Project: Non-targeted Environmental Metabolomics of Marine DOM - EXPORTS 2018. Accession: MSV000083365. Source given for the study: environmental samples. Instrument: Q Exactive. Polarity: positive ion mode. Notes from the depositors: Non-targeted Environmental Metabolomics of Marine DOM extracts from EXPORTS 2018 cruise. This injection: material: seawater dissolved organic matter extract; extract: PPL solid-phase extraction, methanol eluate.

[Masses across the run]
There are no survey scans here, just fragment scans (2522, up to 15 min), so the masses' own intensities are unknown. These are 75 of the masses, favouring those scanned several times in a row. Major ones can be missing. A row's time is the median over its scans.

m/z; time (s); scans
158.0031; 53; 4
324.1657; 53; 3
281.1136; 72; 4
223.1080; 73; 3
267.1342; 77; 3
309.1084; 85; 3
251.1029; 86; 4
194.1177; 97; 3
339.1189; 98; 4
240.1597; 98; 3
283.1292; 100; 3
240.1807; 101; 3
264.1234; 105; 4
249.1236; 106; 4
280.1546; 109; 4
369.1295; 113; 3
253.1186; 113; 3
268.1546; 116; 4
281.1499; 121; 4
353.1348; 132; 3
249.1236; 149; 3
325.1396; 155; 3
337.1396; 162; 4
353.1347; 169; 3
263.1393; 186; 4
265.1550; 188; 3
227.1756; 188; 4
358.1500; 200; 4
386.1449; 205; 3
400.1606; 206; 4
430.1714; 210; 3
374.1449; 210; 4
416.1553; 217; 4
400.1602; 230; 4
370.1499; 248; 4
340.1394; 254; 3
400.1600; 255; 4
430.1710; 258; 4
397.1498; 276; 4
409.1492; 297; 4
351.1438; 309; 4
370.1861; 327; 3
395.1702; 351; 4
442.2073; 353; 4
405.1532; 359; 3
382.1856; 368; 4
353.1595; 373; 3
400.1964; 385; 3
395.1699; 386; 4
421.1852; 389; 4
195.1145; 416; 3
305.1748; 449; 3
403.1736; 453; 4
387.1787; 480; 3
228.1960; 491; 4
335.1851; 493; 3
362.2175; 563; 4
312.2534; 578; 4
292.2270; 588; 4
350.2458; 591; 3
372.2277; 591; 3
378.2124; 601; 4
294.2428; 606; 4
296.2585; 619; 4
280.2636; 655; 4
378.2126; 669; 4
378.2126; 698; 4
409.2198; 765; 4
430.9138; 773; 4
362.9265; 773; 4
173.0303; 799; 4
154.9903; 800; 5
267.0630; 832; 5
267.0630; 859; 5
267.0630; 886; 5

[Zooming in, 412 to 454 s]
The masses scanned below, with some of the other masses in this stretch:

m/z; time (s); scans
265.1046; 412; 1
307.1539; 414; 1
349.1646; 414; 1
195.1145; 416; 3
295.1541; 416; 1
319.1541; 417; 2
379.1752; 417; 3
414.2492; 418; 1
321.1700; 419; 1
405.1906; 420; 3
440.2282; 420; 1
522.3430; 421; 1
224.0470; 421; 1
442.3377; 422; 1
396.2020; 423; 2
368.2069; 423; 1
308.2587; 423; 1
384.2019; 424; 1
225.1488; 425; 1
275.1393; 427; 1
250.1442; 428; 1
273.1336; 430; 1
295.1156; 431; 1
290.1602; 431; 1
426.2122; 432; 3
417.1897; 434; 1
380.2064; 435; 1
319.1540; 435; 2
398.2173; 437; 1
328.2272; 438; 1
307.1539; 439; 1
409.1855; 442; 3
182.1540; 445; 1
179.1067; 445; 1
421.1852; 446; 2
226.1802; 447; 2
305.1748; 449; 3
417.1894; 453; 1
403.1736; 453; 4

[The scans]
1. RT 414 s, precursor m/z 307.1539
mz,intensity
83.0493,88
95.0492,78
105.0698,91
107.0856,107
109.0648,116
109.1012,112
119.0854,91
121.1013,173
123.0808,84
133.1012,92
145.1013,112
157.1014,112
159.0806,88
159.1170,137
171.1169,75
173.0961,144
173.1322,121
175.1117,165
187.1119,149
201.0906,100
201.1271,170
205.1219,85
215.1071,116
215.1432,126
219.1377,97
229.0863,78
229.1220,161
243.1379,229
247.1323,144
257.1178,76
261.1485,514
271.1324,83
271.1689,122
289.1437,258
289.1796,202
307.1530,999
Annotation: Ion formula C17H23O5+; adduct and structure open. (p = 1.00).
Peaks: 83.0493: C5H7O+ | 95.0492: C6H7O+ | 105.0698: C8H9+ | 107.0856: C8H11+ | 109.0648: C7H9O+ | 109.1012: C8H13+ | 119.0854: C9H11+ | 121.1013: C9H13+ | 133.1012: C10H13+ | 145.1013: C11H13+ | 157.1014: C12H13+ | 159.0806: C11H11O+ | 159.1170: C12H15+ | 171.1169: C13H15+ | 173.0961: C12H13O+ | 173.1322: C13H17+ | 175.1117: C12H15O+ | 187.1119: C13H15O+ | 201.0906: C13H13O2+ | 201.1271: C14H17O+ | 205.1219: C13H17O2+ | 215.1071: C14H15O2+ | 215.1432: C15H19O+ | 219.1377: C14H19O2+ | 229.0863: C14H13O3+ | 229.1220: C15H17O2+ | 243.1379: C16H19O2+ | 247.1323: C15H19O3+ | 257.1178: C16H17O3+ | 261.1485: C16H21O3+ | 271.1324: C17H19O3+ | 289.1437: C17H21O4+ | 307.1530: C17H23O5+ (precursor)

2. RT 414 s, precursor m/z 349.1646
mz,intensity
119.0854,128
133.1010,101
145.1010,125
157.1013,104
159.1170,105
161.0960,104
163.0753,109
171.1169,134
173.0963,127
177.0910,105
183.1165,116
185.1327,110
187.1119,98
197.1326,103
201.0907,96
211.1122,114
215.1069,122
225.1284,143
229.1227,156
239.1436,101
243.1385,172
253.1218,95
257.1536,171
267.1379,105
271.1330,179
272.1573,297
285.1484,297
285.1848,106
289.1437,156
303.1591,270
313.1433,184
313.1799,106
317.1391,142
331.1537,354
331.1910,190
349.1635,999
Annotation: Ion formula C19H25O6+; adduct and structure open. (p = 1.00).
Peaks: 119.0854: C9H11+ | 133.1010: C10H13+ | 145.1010: C11H13+ | 157.1013: C12H13+ | 159.1170: C12H15+ | 161.0960: C11H13O+ | 163.0753: C10H11O2+ | 171.1169: C13H15+ | 173.0963: C12H13O+ | 177.0910: C11H13O2+ | 183.1165: C14H15+ | 185.1327: C14H17+ | 187.1119: C13H15O+ | 197.1326: C15H17+ | 201.0907: C13H13O2+ | 211.1122: C15H15O+ | 215.1069: C14H15O2+ | 225.1284: C16H17O+ | 229.1227: C15H17O2+ | 239.1436: C17H19O+ | 243.1385: C16H19O2+ | 253.1218: C17H17O2+ | 257.1536: C17H21O2+ | 267.1379: C18H19O2+ | 271.1330: C17H19O3+ | 285.1484: C18H21O3+ | 289.1437: C17H21O4+ | 303.1591: C18H23O4+ | 313.1433: C19H21O4+ | 317.1391: C18H21O5+ | 331.1537: C19H23O5+ | 349.1635: C19H25O6+ (precursor)

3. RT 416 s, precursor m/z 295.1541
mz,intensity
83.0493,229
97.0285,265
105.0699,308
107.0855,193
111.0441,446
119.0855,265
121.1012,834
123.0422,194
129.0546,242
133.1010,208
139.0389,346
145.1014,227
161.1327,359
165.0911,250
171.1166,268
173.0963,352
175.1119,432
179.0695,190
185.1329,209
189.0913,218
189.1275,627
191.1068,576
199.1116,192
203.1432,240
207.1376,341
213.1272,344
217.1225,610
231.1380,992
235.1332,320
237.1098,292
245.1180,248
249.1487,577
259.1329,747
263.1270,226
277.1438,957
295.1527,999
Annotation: C16H23O5+; most likely C16H22O5 as [M+H]+. No structure assigned. (p = 0.94).
Peaks: 83.0493: C5H7O+ | 97.0285: C5H5O2+ | 105.0699: C8H9+ | 107.0855: C8H11+ | 111.0441: C6H7O2+ | 119.0855: C9H11+ | 121.1012: C9H13+ | 129.0546: C6H9O3+ | 133.1010: C10H13+ | 139.0389: C7H7O3+ | 145.1014: C11H13+ | 161.1327: C12H17+ | 165.0911: C10H13O2+ | 171.1166: C13H15+ | 173.0963: C12H13O+ | 175.1119: C12H15O+ | 179.0695: C10H11O3+ | 185.1329: C14H17+ | 189.0913: C12H13O2+ | 189.1275: C13H17O+ | 191.1068: C12H15O2+ | 199.1116: C14H15O+ | 203.1432: C14H19O+ | 207.1376: C13H19O2+ | 213.1272: C15H17O+ | 217.1225: C14H17O2+ | 231.1380: C15H19O2+ | 235.1332: C14H19O3+ | 245.1180: C15H17O3+ | 249.1487: C15H21O3+ | 259.1329: C16H19O3+ | 263.1270: C15H19O4+ | 277.1438: C16H21O4+ | 295.1527: C16H23O5+ (precursor)

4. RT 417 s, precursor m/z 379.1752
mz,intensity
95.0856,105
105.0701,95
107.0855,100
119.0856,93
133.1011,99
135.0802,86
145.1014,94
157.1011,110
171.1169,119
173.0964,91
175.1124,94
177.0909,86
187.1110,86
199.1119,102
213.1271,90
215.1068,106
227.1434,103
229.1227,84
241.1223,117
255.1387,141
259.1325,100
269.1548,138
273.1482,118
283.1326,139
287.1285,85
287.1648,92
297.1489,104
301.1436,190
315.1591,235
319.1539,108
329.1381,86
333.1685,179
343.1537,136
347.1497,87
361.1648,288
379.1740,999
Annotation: Ion formula C20H27O7+; adduct and structure open. (p = 1.00).
Peaks: 95.0856: C7H11+ | 105.0701: C8H9+ | 107.0855: C8H11+ | 119.0856: C9H11+ | 133.1011: C10H13+ | 135.0802: C9H11O+ | 145.1014: C11H13+ | 157.1011: C12H13+ | 171.1169: C13H15+ | 173.0964: C12H13O+ | 175.1124: C12H15O+ | 177.0909: C11H13O2+ | 187.1110: C13H15O+ | 199.1119: C14H15O+ | 213.1271: C15H17O+ | 215.1068: C14H15O2+ | 227.1434: C16H19O+ | 229.1227: C15H17O2+ | 241.1223: C16H17O2+ | 255.1387: C17H19O2+ | 259.1325: C16H19O3+ | 269.1548: C18H21O2+ | 273.1482: C17H21O3+ | 283.1326: C18H19O3+ | 287.1285: C17H19O4+ | 287.1648: C18H23O3+ | 297.1489: C19H21O3+ | 301.1436: C18H21O4+ | 315.1591: C19H23O4+ | 319.1539: C18H23O5+ | 329.1381: C19H21O5+ | 343.1537: C20H23O5+ | 347.1497: C19H23O6+ | 361.1648: C20H25O6+ | 379.1740: C20H27O7+ (precursor)

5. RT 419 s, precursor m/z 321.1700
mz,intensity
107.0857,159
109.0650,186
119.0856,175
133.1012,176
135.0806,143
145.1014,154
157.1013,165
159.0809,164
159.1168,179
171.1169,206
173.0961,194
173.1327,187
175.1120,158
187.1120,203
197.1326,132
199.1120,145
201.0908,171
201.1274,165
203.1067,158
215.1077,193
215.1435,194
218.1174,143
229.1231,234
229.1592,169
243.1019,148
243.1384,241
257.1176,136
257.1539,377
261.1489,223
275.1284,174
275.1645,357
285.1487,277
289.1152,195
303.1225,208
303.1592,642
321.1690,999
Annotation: Ion formula C18H25O5+; adduct and structure open. (p = 1.00).
Peaks: 107.0857: C8H11+ | 109.0650: C7H9O+ | 119.0856: C9H11+ | 133.1012: C10H13+ | 135.0806: C9H11O+ | 145.1014: C11H13+ | 157.1013: C12H13+ | 159.0809: C11H11O+ | 159.1168: C12H15+ | 171.1169: C13H15+ | 173.0961: C12H13O+ | 173.1327: C13H17+ | 175.1120: C12H15O+ | 187.1120: C13H15O+ | 197.1326: C15H17+ | 199.1120: C14H15O+ | 201.0908: C13H13O2+ | 201.1274: C14H17O+ | 203.1067: C13H15O2+ | 215.1077: C14H15O2+ | 215.1435: C15H19O+ | 229.1231: C15H17O2+ | 229.1592: C16H21O+ | 243.1019: C15H15O3+ | 243.1384: C16H19O2+ | 257.1176: C16H17O3+ | 257.1539: C17H21O2+ | 261.1489: C16H21O3+ | 275.1284: C16H19O4+ | 275.1645: C17H23O3+ | 285.1487: C18H21O3+ | 303.1592: C18H23O4+ | 321.1690: C18H25O5+ (precursor)

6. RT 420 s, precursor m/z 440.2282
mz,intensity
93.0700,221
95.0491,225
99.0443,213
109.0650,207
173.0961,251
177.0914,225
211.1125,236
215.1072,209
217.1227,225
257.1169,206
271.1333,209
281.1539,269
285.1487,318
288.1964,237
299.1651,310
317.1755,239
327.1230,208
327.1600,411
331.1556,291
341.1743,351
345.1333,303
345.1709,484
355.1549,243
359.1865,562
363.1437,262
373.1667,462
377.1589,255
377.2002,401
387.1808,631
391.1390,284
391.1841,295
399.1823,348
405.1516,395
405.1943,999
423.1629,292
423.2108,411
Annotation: Ion formula C22H34NO8+; adduct and structure open. (p = 1.00).
Peaks: 93.0700: C7H9+ | 95.0491: C6H7O+ | 99.0443: C5H7O2+ | 109.0650: C7H9O+ | 173.0961: C12H13O+ | 177.0914: C11H13O2+ | 211.1125: C15H15O+ | 215.1072: C14H15O2+ | 217.1227: C14H17O2+ | 281.1539: C19H21O2+ | 288.1964: C18H26NO2+ | 299.1651: C19H23O3+ | 317.1755: C19H25O4+ | 327.1230: C19H19O5+ | 327.1600: C20H23O4+ | 341.1743: C21H25O4+ | 345.1333: C19H21O6+ | 345.1709: C20H25O5+ | 355.1549: C21H23O5+ | 359.1865: C21H27O5+ | 363.1437: C19H23O7+ | 377.1589: C20H25O7+ | 387.1808: C22H27O6+

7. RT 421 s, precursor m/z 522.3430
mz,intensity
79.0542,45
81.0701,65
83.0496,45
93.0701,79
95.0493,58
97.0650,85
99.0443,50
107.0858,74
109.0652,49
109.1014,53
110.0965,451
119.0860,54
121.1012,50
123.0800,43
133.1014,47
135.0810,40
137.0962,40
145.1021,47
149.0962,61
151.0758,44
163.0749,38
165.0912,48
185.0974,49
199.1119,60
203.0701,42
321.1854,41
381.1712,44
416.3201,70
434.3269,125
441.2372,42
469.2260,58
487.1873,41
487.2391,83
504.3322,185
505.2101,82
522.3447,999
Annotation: Tentative composition C29H48NO7+. (p = 0.81).
Peaks: 79.0542: C6H7+ | 81.0701: C6H9+ | 83.0496: C5H7O+ | 93.0701: C7H9+ | 95.0493: C6H7O+ | 97.0650: C6H9O+ | 99.0443: C5H7O2+ | 107.0858: C8H11+ | 109.0652: C7H9O+ | 109.1014: C8H13+ | 110.0965: C7H12N+ | 119.0860: C9H11+ | 121.1012: C9H13+ | 133.1014: C10H13+ | 135.0810: C9H11O+ | 137.0962: C9H13O+ | 145.1021: C11H13+ | 149.0962: C10H13O+ | 151.0758: C9H11O2+ | 163.0749: C10H11O2+ | 165.0912: C10H13O2+ | 199.1119: C14H15O+ | 203.0701: C12H11O3+ | 434.3269: C26H44NO4+ | 504.3322: C29H46NO6+ | 522.3447: C29H48NO7+ (precursor)

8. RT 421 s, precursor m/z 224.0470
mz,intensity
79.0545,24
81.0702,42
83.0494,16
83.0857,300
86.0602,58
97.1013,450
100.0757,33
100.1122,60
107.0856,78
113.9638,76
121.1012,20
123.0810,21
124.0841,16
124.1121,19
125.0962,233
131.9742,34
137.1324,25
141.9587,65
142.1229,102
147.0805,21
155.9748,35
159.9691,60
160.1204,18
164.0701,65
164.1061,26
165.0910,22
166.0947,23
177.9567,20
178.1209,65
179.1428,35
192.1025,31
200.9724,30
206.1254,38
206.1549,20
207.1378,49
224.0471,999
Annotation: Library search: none. No formula scored well. Fragments with one fitting formula: 107.0856 C8H11+, 86.0602 C4H8NO+, 81.0702 C6H9+, 79.0545 C6H7+.

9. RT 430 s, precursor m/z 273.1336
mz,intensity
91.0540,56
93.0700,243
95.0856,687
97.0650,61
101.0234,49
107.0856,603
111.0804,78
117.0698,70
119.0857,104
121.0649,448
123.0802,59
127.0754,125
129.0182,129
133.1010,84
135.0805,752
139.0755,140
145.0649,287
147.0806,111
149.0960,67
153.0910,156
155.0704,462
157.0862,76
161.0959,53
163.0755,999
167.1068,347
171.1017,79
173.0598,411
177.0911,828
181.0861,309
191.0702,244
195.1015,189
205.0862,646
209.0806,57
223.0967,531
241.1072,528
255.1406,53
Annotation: C13H21O6+; most likely C13H20O6 as [M+H]+. No structure assigned. (p = 0.98).
Peaks: 91.0540: C7H7+ | 93.0700: C7H9+ | 95.0856: C7H11+ | 97.0650: C6H9O+ | 101.0234: C4H5O3+ | 107.0856: C8H11+ | 111.0804: C7H11O+ | 117.0698: C9H9+ | 119.0857: C9H11+ | 121.0649: C8H9O+ | 127.0754: C7H11O2+ | 129.0182: C5H5O4+ | 133.1010: C10H13+ | 135.0805: C9H11O+ | 139.0755: C8H11O2+ | 145.0649: C10H9O+ | 147.0806: C10H11O+ | 149.0960: C10H13O+ | 153.0910: C9H13O2+ | 155.0704: C8H11O3+ | 157.0862: C8H13O3+ | 161.0959: C11H13O+ | 163.0755: C10H11O2+ | 167.1068: C10H15O2+ | 171.1017: C9H15O3+ | 173.0598: C11H9O2+ | 177.0911: C11H13O2+ | 181.0861: C10H13O3+ | 191.0702: C11H11O3+ | 195.1015: C11H15O3+ | 205.0862: C12H13O3+ | 209.0806: C11H13O4+ | 223.0967: C12H15O4+ | 241.1072: C12H17O5+

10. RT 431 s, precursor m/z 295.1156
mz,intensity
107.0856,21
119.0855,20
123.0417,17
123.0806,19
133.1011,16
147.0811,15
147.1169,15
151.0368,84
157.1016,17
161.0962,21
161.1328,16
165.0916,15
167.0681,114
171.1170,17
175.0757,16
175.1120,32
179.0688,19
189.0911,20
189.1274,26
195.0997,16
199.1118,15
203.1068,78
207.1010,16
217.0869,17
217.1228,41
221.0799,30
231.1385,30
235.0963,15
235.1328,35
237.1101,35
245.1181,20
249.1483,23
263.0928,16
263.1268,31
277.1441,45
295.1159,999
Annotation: Comes out with scan 9, and together they fit one molecule, C13H20O6, as [M+H]+ there and [M+Na]+ here. The ion is then C13H20NaO6+.
Peaks: 107.0856: C8H11+ | 119.0855: C9H11+ | 123.0417: C5H8NaO2+ | 133.1011: C10H13+ | 147.0811: C10H11O+ | 147.1169: C11H15+ | 151.0368: C6H8NaO3+ | 157.1016: C12H13+ | 161.0962: C11H13O+ | 165.0916: C10H13O2+ | 167.0681: C7H12NaO3+ | 175.0757: C11H11O2+ | 175.1120: C12H15O+ | 179.0688: C8H12NaO3+ | 189.0911: C12H13O2+ | 195.0997: C9H16NaO3+ | 203.1068: C13H15O2+ | 207.1010: C12H15O3+ | 217.0869: C13H13O3+ | 235.0963: C13H15O4+ | 237.1101: C11H18NaO4+ | 295.1159: C13H20NaO6+ (precursor)

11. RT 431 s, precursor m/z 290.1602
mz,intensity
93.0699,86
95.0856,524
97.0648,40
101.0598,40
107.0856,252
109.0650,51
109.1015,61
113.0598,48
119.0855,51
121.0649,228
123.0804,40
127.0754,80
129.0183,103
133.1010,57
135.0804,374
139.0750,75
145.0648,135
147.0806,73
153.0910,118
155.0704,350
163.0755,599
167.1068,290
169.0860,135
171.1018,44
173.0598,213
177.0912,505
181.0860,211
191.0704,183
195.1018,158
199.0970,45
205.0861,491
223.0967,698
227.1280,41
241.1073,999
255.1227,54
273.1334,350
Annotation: Comes out with scan 9, and the two masses fit one molecule, C13H20O6, as [M+H]+ there and [M+NH4]+ here. That would make the ion C13H24NO6+.
Peaks: 93.0699: C7H9+ | 95.0856: C7H11+ | 97.0648: C6H9O+ | 101.0598: C5H9O2+ | 107.0856: C8H11+ | 109.0650: C7H9O+ | 109.1015: C8H13+ | 113.0598: C6H9O2+ | 119.0855: C9H11+ | 121.0649: C8H9O+ | 127.0754: C7H11O2+ | 129.0183: C5H5O4+ | 133.1010: C10H13+ | 135.0804: C9H11O+ | 139.0750: C8H11O2+ | 145.0648: C10H9O+ | 147.0806: C10H11O+ | 153.0910: C9H13O2+ | 155.0704: C8H11O3+ | 163.0755: C10H11O2+ | 167.1068: C10H15O2+ | 169.0860: C9H13O3+ | 171.1018: C9H15O3+ | 173.0598: C11H9O2+ | 177.0912: C11H13O2+ | 181.0860: C10H13O3+ | 191.0704: C11H11O3+ | 195.1018: C11H15O3+ | 199.0970: C10H15O4+ | 205.0861: C12H13O3+ | 223.0967: C12H15O4+ | 227.1280: C12H19O4+ | 241.1073: C12H17O5+ | 255.1227: C13H19O5+ | 273.1334: C13H21O6+

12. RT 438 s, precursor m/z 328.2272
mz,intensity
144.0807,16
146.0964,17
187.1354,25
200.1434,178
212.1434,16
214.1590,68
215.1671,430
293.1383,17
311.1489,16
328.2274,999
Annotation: Ion formula C21H30NO2+; adduct and structure open. (p = 0.99).
Peaks: 200.1434: C14H18N+ | 214.1590: C15H20N+ | 215.1671: C15H21N+• | 328.2274: C21H30NO2+ (precursor)

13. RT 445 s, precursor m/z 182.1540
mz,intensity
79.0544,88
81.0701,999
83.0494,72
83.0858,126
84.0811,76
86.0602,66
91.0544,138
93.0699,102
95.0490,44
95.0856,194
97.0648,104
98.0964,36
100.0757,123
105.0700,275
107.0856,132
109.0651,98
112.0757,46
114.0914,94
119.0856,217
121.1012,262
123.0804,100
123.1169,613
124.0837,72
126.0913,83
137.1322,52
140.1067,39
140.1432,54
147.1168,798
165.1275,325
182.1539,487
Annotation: Ion formula C11H20NO+; adduct and structure open. (p = 0.99).
Peaks: 79.0544: C6H7+ | 81.0701: C6H9+ | 83.0494: C5H7O+ | 83.0858: C6H11+ | 84.0811: C5H10N+ | 86.0602: C4H8NO+ | 91.0544: C7H7+ | 93.0699: C7H9+ | 95.0490: C6H7O+ | 95.0856: C7H11+ | 97.0648: C6H9O+ | 100.0757: C5H10NO+ | 105.0700: C8H9+ | 107.0856: C8H11+ | 109.0651: C7H9O+ | 112.0757: C6H10NO+ | 114.0914: C6H12NO+ | 119.0856: C9H11+ | 121.1012: C9H13+ | 123.1169: C9H15+ | 126.0913: C7H12NO+ | 137.1322: C10H17+ | 140.1432: C9H18N+ | 147.1168: C11H15+ | 165.1275: C11H17O+ | 182.1539: C11H20NO+ (precursor)

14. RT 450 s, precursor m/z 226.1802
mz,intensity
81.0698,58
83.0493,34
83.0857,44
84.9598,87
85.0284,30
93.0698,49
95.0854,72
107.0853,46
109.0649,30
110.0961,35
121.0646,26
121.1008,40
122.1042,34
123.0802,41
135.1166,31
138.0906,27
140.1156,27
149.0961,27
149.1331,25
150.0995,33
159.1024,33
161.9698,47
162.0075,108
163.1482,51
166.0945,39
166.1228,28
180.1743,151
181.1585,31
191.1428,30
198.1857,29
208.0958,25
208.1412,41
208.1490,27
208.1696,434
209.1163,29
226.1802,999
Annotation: Ion formula C13H24NO2+; adduct and structure open. (p = 0.99).
Peaks: 81.0698: C6H9+ | 83.0493: C5H7O+ | 83.0857: C6H11+ | 85.0284: C4H5O2+ | 93.0698: C7H9+ | 95.0854: C7H11+ | 107.0853: C8H11+ | 109.0649: C7H9O+ | 110.0961: C7H12N+ | 121.0646: C8H9O+ | 121.1008: C9H13+ | 135.1166: C10H15+ | 138.0906: C8H12NO+ | 149.0961: C10H13O+ | 149.1331: C11H17+ | 163.1482: C12H19+ | 166.1228: C10H16NO+ | 180.1743: C12H22N+ | 181.1585: C12H21O+ | 191.1428: C13H19O+ | 198.1857: C12H24NO+ | 208.1696: C13H22NO+ | 226.1802: C13H24NO2+ (precursor)

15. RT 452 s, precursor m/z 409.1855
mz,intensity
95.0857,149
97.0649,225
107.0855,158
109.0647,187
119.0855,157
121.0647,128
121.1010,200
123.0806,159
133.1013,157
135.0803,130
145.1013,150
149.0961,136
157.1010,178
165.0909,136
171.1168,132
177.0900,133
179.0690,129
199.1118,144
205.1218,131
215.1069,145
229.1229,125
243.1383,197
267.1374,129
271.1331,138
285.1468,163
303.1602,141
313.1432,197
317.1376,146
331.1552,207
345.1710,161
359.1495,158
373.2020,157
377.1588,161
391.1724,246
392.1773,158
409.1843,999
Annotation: Tentative composition C21H29O8+. (p = 0.71).
Peaks: 95.0857: C7H11+ | 97.0649: C6H9O+ | 107.0855: C8H11+ | 109.0647: C7H9O+ | 119.0855: C9H11+ | 121.0647: C8H9O+ | 121.1010: C9H13+ | 133.1013: C10H13+ | 135.0803: C9H11O+ | 145.1013: C11H13+ | 149.0961: C10H13O+ | 157.1010: C12H13+ | 165.0909: C10H13O2+ | 171.1168: C13H15+ | 199.1118: C14H15O+ | 205.1218: C13H17O2+ | 215.1069: C14H15O2+ | 229.1229: C15H17O2+ | 243.1383: C16H19O2+ | 267.1374: C18H19O2+ | 271.1331: C17H19O3+ | 303.1602: C18H23O4+ | 313.1432: C19H21O4+ | 317.1376: C18H21O5+ | 331.1552: C19H23O5+ | 345.1710: C20H25O5+ | 359.1495: C20H23O6+ | 377.1588: C20H25O7+ | 409.1843: C21H29O8+ (precursor)

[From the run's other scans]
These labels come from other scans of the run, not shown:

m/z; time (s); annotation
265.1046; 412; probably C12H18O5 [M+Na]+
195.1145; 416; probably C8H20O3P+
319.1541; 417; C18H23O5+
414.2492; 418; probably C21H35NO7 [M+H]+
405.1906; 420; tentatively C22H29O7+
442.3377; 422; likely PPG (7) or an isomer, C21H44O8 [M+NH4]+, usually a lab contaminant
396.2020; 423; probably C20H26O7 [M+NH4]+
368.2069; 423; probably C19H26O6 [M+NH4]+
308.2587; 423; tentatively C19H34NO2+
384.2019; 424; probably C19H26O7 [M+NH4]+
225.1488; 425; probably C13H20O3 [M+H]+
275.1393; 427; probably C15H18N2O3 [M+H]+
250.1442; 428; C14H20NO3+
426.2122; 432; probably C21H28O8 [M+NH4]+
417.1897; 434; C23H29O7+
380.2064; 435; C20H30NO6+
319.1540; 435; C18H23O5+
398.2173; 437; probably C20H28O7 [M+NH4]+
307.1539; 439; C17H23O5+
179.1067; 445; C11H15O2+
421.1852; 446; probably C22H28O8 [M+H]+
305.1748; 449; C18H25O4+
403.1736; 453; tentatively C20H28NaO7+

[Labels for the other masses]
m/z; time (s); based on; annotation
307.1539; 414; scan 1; C17H23O5+
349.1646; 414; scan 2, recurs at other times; C19H25O6+ (perhaps background, or a peak's tail)
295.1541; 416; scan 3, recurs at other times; probably C16H22O5 [M+H]+ (perhaps background, or a peak's tail)
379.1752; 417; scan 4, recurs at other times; C20H27O7+ (perhaps background, or a peak's tail)
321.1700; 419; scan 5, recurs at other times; C18H25O5+ (perhaps background, or a peak's tail)
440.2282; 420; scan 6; C22H34NO8+
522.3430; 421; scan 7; tentatively C29H48NO7+
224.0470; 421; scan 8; not assigned
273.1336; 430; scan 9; probably C13H20O6 [M+H]+
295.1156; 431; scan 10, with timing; probably [M+Na]+ of the molecule that gives 273.1336 (C13H20O6)
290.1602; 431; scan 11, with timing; probably [M+NH4]+ of the molecule that gives 273.1336 (C13H20O6)
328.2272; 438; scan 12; C21H30NO2+
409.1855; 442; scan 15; tentatively C21H29O8+
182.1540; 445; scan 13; C11H20NO+
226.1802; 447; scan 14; C13H24NO2+
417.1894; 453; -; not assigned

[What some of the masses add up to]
- At 430 s, 3 masses probably come from one molecule, C13H20O6: 273.1336 [M+H]+, 295.1156 [M+Na]+ and 290.1602 [M+NH4]+.